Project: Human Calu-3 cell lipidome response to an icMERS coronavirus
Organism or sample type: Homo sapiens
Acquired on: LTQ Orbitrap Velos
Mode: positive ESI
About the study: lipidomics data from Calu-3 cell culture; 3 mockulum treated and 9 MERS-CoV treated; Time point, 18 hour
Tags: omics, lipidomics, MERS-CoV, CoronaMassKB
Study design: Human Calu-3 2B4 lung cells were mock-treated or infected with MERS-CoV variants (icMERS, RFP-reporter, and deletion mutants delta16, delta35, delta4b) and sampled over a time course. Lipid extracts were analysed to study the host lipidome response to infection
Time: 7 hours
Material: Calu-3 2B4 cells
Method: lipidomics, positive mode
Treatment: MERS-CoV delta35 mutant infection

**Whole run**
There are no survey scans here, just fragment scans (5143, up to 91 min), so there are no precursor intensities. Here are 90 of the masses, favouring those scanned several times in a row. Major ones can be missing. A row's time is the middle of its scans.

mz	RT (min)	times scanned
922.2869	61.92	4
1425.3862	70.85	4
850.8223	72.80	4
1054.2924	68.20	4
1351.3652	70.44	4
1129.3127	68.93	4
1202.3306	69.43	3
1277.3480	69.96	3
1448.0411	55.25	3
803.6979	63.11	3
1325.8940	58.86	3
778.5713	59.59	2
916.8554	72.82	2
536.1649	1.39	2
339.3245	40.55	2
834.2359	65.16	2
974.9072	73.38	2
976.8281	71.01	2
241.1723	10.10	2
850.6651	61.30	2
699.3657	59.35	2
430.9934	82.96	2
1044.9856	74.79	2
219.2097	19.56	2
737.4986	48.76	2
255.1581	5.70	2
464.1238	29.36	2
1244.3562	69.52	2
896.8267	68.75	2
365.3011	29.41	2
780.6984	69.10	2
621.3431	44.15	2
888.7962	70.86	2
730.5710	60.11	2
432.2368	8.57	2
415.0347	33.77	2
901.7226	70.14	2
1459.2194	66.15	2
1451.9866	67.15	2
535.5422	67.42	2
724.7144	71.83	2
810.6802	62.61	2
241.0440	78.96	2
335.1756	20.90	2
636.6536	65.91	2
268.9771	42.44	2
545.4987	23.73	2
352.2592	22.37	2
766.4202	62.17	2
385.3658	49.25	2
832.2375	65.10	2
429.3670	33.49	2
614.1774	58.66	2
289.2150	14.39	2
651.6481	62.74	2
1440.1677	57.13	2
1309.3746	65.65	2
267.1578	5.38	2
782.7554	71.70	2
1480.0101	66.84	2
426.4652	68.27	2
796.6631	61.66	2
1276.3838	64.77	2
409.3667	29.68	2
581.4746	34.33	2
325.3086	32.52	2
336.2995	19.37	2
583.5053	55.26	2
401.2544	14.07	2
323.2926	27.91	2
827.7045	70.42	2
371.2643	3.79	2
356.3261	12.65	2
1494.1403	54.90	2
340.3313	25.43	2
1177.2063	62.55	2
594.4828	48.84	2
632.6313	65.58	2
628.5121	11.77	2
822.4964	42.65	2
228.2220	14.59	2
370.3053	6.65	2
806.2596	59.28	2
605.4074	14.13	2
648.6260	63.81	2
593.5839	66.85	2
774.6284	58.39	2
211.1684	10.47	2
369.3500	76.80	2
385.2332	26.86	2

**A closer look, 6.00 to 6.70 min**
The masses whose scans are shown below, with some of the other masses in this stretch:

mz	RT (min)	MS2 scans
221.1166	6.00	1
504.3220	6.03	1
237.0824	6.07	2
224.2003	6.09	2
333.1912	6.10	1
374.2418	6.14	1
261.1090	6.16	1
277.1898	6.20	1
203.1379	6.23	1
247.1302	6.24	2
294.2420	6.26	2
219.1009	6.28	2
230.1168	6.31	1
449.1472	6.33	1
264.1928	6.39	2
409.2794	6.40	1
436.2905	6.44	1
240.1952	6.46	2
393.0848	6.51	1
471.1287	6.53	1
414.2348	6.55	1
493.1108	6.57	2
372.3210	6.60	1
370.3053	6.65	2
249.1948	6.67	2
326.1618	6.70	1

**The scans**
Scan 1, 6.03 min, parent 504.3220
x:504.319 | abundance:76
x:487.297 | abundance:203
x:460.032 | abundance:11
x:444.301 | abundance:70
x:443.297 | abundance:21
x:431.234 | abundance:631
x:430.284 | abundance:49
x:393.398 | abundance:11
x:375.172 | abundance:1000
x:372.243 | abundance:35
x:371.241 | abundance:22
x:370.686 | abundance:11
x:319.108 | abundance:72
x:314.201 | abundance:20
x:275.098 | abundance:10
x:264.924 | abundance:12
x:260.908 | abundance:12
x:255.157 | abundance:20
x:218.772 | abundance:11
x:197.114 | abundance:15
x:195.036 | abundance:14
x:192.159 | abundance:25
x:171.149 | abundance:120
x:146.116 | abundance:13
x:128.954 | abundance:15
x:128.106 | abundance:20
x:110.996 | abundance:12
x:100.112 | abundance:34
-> Ion formula probably C29H47NO4P+.
Candidates for C29H43O4P [M+NH4]+, with the chance of each:
- CC(C)(C)c1cc2c(c(C(C)(C)C)c1)OP(=O)(O)Oc1c(cc(C(C)(C)C)cc1C(C)(C)C)C2 (0.47)
- none of these (0.53)

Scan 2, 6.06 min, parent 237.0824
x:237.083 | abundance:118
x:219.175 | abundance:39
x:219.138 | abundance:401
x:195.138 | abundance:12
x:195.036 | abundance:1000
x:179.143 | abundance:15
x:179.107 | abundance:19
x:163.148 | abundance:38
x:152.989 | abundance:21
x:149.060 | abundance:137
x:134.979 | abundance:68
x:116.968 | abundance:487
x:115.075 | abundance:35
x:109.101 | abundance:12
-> Likely inorganic or metal-containing ion.

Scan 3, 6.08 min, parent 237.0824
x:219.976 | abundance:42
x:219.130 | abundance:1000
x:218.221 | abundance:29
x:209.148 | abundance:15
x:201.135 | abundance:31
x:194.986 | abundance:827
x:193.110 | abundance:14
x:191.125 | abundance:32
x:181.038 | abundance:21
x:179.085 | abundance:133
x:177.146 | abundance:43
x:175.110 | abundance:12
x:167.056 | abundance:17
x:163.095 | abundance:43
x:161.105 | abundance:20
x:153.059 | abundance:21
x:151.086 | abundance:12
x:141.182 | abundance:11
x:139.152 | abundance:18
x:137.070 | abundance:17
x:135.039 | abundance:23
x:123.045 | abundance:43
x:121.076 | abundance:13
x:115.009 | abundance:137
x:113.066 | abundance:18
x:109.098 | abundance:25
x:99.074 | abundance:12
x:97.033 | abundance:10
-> Likely inorganic or metal-containing ion. A better scan would help confirm this.

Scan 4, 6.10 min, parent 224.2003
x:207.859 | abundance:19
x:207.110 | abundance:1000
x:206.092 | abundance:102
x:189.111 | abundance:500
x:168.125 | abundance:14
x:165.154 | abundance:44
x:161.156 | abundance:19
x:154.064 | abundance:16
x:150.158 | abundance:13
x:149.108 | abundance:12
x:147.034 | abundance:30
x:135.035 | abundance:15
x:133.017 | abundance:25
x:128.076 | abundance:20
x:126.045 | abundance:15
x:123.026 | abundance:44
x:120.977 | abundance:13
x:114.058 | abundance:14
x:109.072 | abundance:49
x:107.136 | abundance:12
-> Ion formula C14H26NO+; adduct and structure open. A better scan would help confirm this. Much of the strong signal is not assigned to this ion.

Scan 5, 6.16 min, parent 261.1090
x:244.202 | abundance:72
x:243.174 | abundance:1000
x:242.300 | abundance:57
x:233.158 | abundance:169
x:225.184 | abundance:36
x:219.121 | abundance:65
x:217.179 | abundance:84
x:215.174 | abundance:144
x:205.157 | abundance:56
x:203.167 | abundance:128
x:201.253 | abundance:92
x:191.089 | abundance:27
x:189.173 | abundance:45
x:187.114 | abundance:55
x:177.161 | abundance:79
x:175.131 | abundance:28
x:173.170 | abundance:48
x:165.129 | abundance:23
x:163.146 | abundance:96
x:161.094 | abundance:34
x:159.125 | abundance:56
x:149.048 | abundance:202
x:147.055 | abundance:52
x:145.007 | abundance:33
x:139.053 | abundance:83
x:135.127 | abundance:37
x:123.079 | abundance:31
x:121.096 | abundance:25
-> Ion formula probably C13H18NaO4+. This ion alone may not settle the call. Much of the strong signal is not assigned to this ion.

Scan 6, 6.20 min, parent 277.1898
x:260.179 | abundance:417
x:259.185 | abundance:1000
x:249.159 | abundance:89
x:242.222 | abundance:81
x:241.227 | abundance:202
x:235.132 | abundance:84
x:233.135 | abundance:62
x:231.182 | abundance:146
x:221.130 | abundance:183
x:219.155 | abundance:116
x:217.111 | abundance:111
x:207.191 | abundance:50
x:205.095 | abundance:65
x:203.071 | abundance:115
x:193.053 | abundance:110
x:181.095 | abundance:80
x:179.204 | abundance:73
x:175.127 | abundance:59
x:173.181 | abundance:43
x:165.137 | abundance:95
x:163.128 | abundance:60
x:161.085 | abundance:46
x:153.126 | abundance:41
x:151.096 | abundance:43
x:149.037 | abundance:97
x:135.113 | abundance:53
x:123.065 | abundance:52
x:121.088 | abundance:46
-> Ion formula probably C16H25N2O2+. Much of the strong signal is not assigned to this ion.

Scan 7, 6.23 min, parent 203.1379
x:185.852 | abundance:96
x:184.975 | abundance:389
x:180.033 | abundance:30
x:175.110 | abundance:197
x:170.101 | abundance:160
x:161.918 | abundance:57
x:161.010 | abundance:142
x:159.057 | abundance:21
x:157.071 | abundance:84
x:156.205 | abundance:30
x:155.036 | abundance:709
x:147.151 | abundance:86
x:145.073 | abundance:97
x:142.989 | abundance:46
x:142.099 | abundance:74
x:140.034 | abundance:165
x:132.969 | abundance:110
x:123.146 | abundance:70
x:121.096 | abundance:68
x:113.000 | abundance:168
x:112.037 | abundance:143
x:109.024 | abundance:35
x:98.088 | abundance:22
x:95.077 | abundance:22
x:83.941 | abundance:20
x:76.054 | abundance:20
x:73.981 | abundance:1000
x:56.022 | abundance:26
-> Ion formula probably C9H19N2O3+. A better scan would help confirm this. Much of the strong signal is not assigned to this ion.

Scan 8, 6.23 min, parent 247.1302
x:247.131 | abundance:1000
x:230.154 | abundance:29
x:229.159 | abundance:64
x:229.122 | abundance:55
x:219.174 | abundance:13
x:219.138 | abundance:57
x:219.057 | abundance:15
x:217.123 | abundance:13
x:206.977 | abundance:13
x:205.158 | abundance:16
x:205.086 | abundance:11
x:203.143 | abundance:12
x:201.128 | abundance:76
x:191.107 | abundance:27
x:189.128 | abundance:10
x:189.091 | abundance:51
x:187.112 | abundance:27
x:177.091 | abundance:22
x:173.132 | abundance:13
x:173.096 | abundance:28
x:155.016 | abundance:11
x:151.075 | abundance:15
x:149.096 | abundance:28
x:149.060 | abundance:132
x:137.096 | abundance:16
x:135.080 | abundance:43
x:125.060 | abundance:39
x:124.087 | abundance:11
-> Ion formula probably C15H19O3+.

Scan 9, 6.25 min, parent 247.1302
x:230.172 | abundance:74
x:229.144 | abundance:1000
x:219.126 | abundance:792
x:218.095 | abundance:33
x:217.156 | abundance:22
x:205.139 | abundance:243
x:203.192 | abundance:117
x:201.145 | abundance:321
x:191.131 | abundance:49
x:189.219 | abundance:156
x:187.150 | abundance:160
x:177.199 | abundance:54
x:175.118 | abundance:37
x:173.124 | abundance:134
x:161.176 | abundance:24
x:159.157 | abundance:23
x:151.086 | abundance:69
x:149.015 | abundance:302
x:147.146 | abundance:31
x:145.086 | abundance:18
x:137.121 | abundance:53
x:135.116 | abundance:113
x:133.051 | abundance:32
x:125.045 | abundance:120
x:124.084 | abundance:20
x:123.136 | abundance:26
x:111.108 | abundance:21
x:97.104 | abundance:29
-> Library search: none. No formula scored well. Low-mass fragments fit 135.116 C10H15+.

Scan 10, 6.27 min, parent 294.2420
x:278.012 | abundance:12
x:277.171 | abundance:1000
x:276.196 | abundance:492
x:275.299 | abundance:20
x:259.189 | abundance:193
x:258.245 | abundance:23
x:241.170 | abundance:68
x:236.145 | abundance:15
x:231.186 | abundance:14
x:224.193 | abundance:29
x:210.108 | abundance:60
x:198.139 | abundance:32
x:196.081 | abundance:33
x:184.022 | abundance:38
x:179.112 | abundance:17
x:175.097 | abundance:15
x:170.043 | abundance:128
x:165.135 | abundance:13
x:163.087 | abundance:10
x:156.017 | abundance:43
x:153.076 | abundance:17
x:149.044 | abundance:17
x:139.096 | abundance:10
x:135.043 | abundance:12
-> Ion formula probably C18H32NO2+. A better scan would help confirm this. Much of the strong signal is not assigned to this ion.

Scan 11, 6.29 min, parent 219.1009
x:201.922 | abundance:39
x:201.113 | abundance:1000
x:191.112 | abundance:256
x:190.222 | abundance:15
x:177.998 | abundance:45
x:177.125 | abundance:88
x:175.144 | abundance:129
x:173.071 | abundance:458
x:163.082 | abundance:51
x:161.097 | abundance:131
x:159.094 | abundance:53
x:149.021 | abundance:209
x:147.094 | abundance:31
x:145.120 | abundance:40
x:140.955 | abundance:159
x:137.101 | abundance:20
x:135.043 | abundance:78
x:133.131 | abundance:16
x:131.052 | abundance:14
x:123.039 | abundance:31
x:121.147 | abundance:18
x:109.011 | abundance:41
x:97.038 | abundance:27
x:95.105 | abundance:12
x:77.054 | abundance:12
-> Ion formula C13H15O3+; adduct and structure open. A better scan would help confirm this. Much of the strong signal is not assigned to this ion.

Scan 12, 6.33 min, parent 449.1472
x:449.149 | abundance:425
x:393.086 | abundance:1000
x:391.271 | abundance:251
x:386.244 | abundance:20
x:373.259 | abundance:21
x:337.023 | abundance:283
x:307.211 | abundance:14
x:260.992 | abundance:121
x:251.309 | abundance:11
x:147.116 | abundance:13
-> Ion formula probably C19H31O8P2+. A better scan would help confirm this.
Candidates for C19H30O8P2 [M+H]+, with the chance of each:
- CC(C)(C)c1ccc(OP2(=O)OCC3(COP(=O)(O)OC3)CO2)c(C(C)(C)C)c1 (0.32)
- none of these (0.68)

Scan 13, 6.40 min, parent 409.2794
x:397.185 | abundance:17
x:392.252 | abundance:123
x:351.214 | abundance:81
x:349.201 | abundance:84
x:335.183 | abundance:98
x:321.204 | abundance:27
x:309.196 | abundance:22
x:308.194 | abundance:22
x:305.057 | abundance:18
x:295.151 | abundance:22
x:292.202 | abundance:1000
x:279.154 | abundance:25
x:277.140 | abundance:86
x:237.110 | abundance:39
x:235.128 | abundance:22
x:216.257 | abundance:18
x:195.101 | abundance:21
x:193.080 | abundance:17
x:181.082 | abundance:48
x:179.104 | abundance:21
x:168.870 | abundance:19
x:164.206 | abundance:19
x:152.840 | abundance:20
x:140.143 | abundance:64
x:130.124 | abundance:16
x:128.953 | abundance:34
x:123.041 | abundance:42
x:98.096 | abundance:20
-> Ion formula probably C21H37N4O4+.
Candidates for C21H36N4O4 [M+H]+, with the chance of each:
- CCCCCCCCCC(=O)NC(Cc1cnc[nH]1)C(=O)NC(C(=O)O)C(C)C (in silico) (0.13)
- none of these (0.87)

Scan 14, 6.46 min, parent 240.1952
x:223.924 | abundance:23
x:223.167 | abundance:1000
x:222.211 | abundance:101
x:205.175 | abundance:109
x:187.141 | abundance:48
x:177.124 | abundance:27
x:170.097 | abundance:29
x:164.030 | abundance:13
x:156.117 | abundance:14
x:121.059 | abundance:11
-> Ion formula C14H26NO2+; adduct and structure open. A better scan would help confirm this.

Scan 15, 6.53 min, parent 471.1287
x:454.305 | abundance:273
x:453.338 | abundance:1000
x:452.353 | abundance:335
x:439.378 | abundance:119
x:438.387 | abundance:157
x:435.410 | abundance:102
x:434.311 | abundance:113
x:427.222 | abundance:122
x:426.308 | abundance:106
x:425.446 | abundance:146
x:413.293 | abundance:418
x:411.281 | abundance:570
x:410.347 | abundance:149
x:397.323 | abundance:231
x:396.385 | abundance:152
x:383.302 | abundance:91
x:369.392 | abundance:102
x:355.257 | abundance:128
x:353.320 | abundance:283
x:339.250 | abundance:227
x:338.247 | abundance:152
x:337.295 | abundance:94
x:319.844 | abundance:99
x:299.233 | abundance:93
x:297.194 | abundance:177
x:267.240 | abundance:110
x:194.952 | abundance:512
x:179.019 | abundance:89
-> Ion formula probably C19H30NaO8P2+. This ion alone may not settle the call.

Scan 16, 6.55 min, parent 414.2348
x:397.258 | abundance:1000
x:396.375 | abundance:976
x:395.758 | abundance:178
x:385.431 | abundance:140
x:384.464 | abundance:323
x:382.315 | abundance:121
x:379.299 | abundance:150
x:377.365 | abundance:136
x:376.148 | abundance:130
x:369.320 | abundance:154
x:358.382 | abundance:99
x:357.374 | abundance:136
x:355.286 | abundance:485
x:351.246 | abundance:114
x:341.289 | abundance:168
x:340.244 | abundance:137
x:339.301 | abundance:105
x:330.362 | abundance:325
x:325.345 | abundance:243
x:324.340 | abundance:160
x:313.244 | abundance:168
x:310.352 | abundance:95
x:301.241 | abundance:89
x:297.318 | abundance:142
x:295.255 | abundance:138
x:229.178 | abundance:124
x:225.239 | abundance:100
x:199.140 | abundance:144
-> Ion formula C21H33N3NaO4+; adduct and structure open. This ion alone may not settle the call.

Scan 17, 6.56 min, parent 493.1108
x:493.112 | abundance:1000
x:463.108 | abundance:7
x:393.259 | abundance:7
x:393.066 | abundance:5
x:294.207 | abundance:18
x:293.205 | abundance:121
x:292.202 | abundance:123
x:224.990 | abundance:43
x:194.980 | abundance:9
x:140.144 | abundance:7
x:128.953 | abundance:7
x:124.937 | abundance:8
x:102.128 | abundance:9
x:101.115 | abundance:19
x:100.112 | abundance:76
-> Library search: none. No formula scored well. Low-mass fragments fit 140.144 C9H18N+, 102.128 C6H16N+, 100.112 C6H14N+.

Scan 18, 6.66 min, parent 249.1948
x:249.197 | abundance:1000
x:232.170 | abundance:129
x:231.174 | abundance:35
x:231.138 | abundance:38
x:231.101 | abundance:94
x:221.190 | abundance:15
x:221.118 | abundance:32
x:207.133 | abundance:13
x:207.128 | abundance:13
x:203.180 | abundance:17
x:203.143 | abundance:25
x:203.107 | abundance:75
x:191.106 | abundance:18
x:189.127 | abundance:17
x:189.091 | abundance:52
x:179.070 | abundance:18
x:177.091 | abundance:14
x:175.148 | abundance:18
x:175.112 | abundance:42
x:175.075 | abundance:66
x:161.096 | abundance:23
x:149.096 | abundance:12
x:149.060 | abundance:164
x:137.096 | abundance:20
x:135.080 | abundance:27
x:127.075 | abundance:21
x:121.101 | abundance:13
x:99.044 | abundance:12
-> Ion formula probably C15H25N2O+. This spectrum alone may not be enough to confirm it.

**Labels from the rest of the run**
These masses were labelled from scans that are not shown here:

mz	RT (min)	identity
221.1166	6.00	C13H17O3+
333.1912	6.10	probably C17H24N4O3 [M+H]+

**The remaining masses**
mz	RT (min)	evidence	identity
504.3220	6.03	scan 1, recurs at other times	tentatively C29H47NO4P+ (perhaps background, or a peak's tail)
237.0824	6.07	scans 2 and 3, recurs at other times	probably an inorganic or metal-containing ion (perhaps background, or a peak's tail)
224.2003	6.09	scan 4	probably C14H26NO+ (the spectrum may be mixed)
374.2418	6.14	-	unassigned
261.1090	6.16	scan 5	tentatively C13H18NaO4+ (the spectrum may be mixed)
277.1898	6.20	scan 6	tentatively C16H25N2O2+ (the spectrum may be mixed)
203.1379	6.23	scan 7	tentatively C9H19N2O3+ (the spectrum may be mixed)
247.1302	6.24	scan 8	tentatively C15H19O3+
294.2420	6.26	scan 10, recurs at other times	tentatively C18H32NO2+ (the spectrum may be mixed) (perhaps background, or a peak's tail)
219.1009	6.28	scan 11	probably C13H15O3+ (the spectrum may be mixed)
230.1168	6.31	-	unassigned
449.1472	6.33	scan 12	tentatively C19H31O8P2+
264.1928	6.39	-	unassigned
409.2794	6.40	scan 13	tentatively C21H37N4O4+
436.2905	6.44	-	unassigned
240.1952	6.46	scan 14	probably C14H26NO2+
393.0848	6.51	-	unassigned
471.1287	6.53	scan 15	tentatively C19H30NaO8P2+
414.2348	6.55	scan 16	probably C21H33N3NaO4+
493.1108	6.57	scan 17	unassigned
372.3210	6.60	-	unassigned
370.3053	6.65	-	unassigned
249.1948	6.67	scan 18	tentatively C15H25N2O+
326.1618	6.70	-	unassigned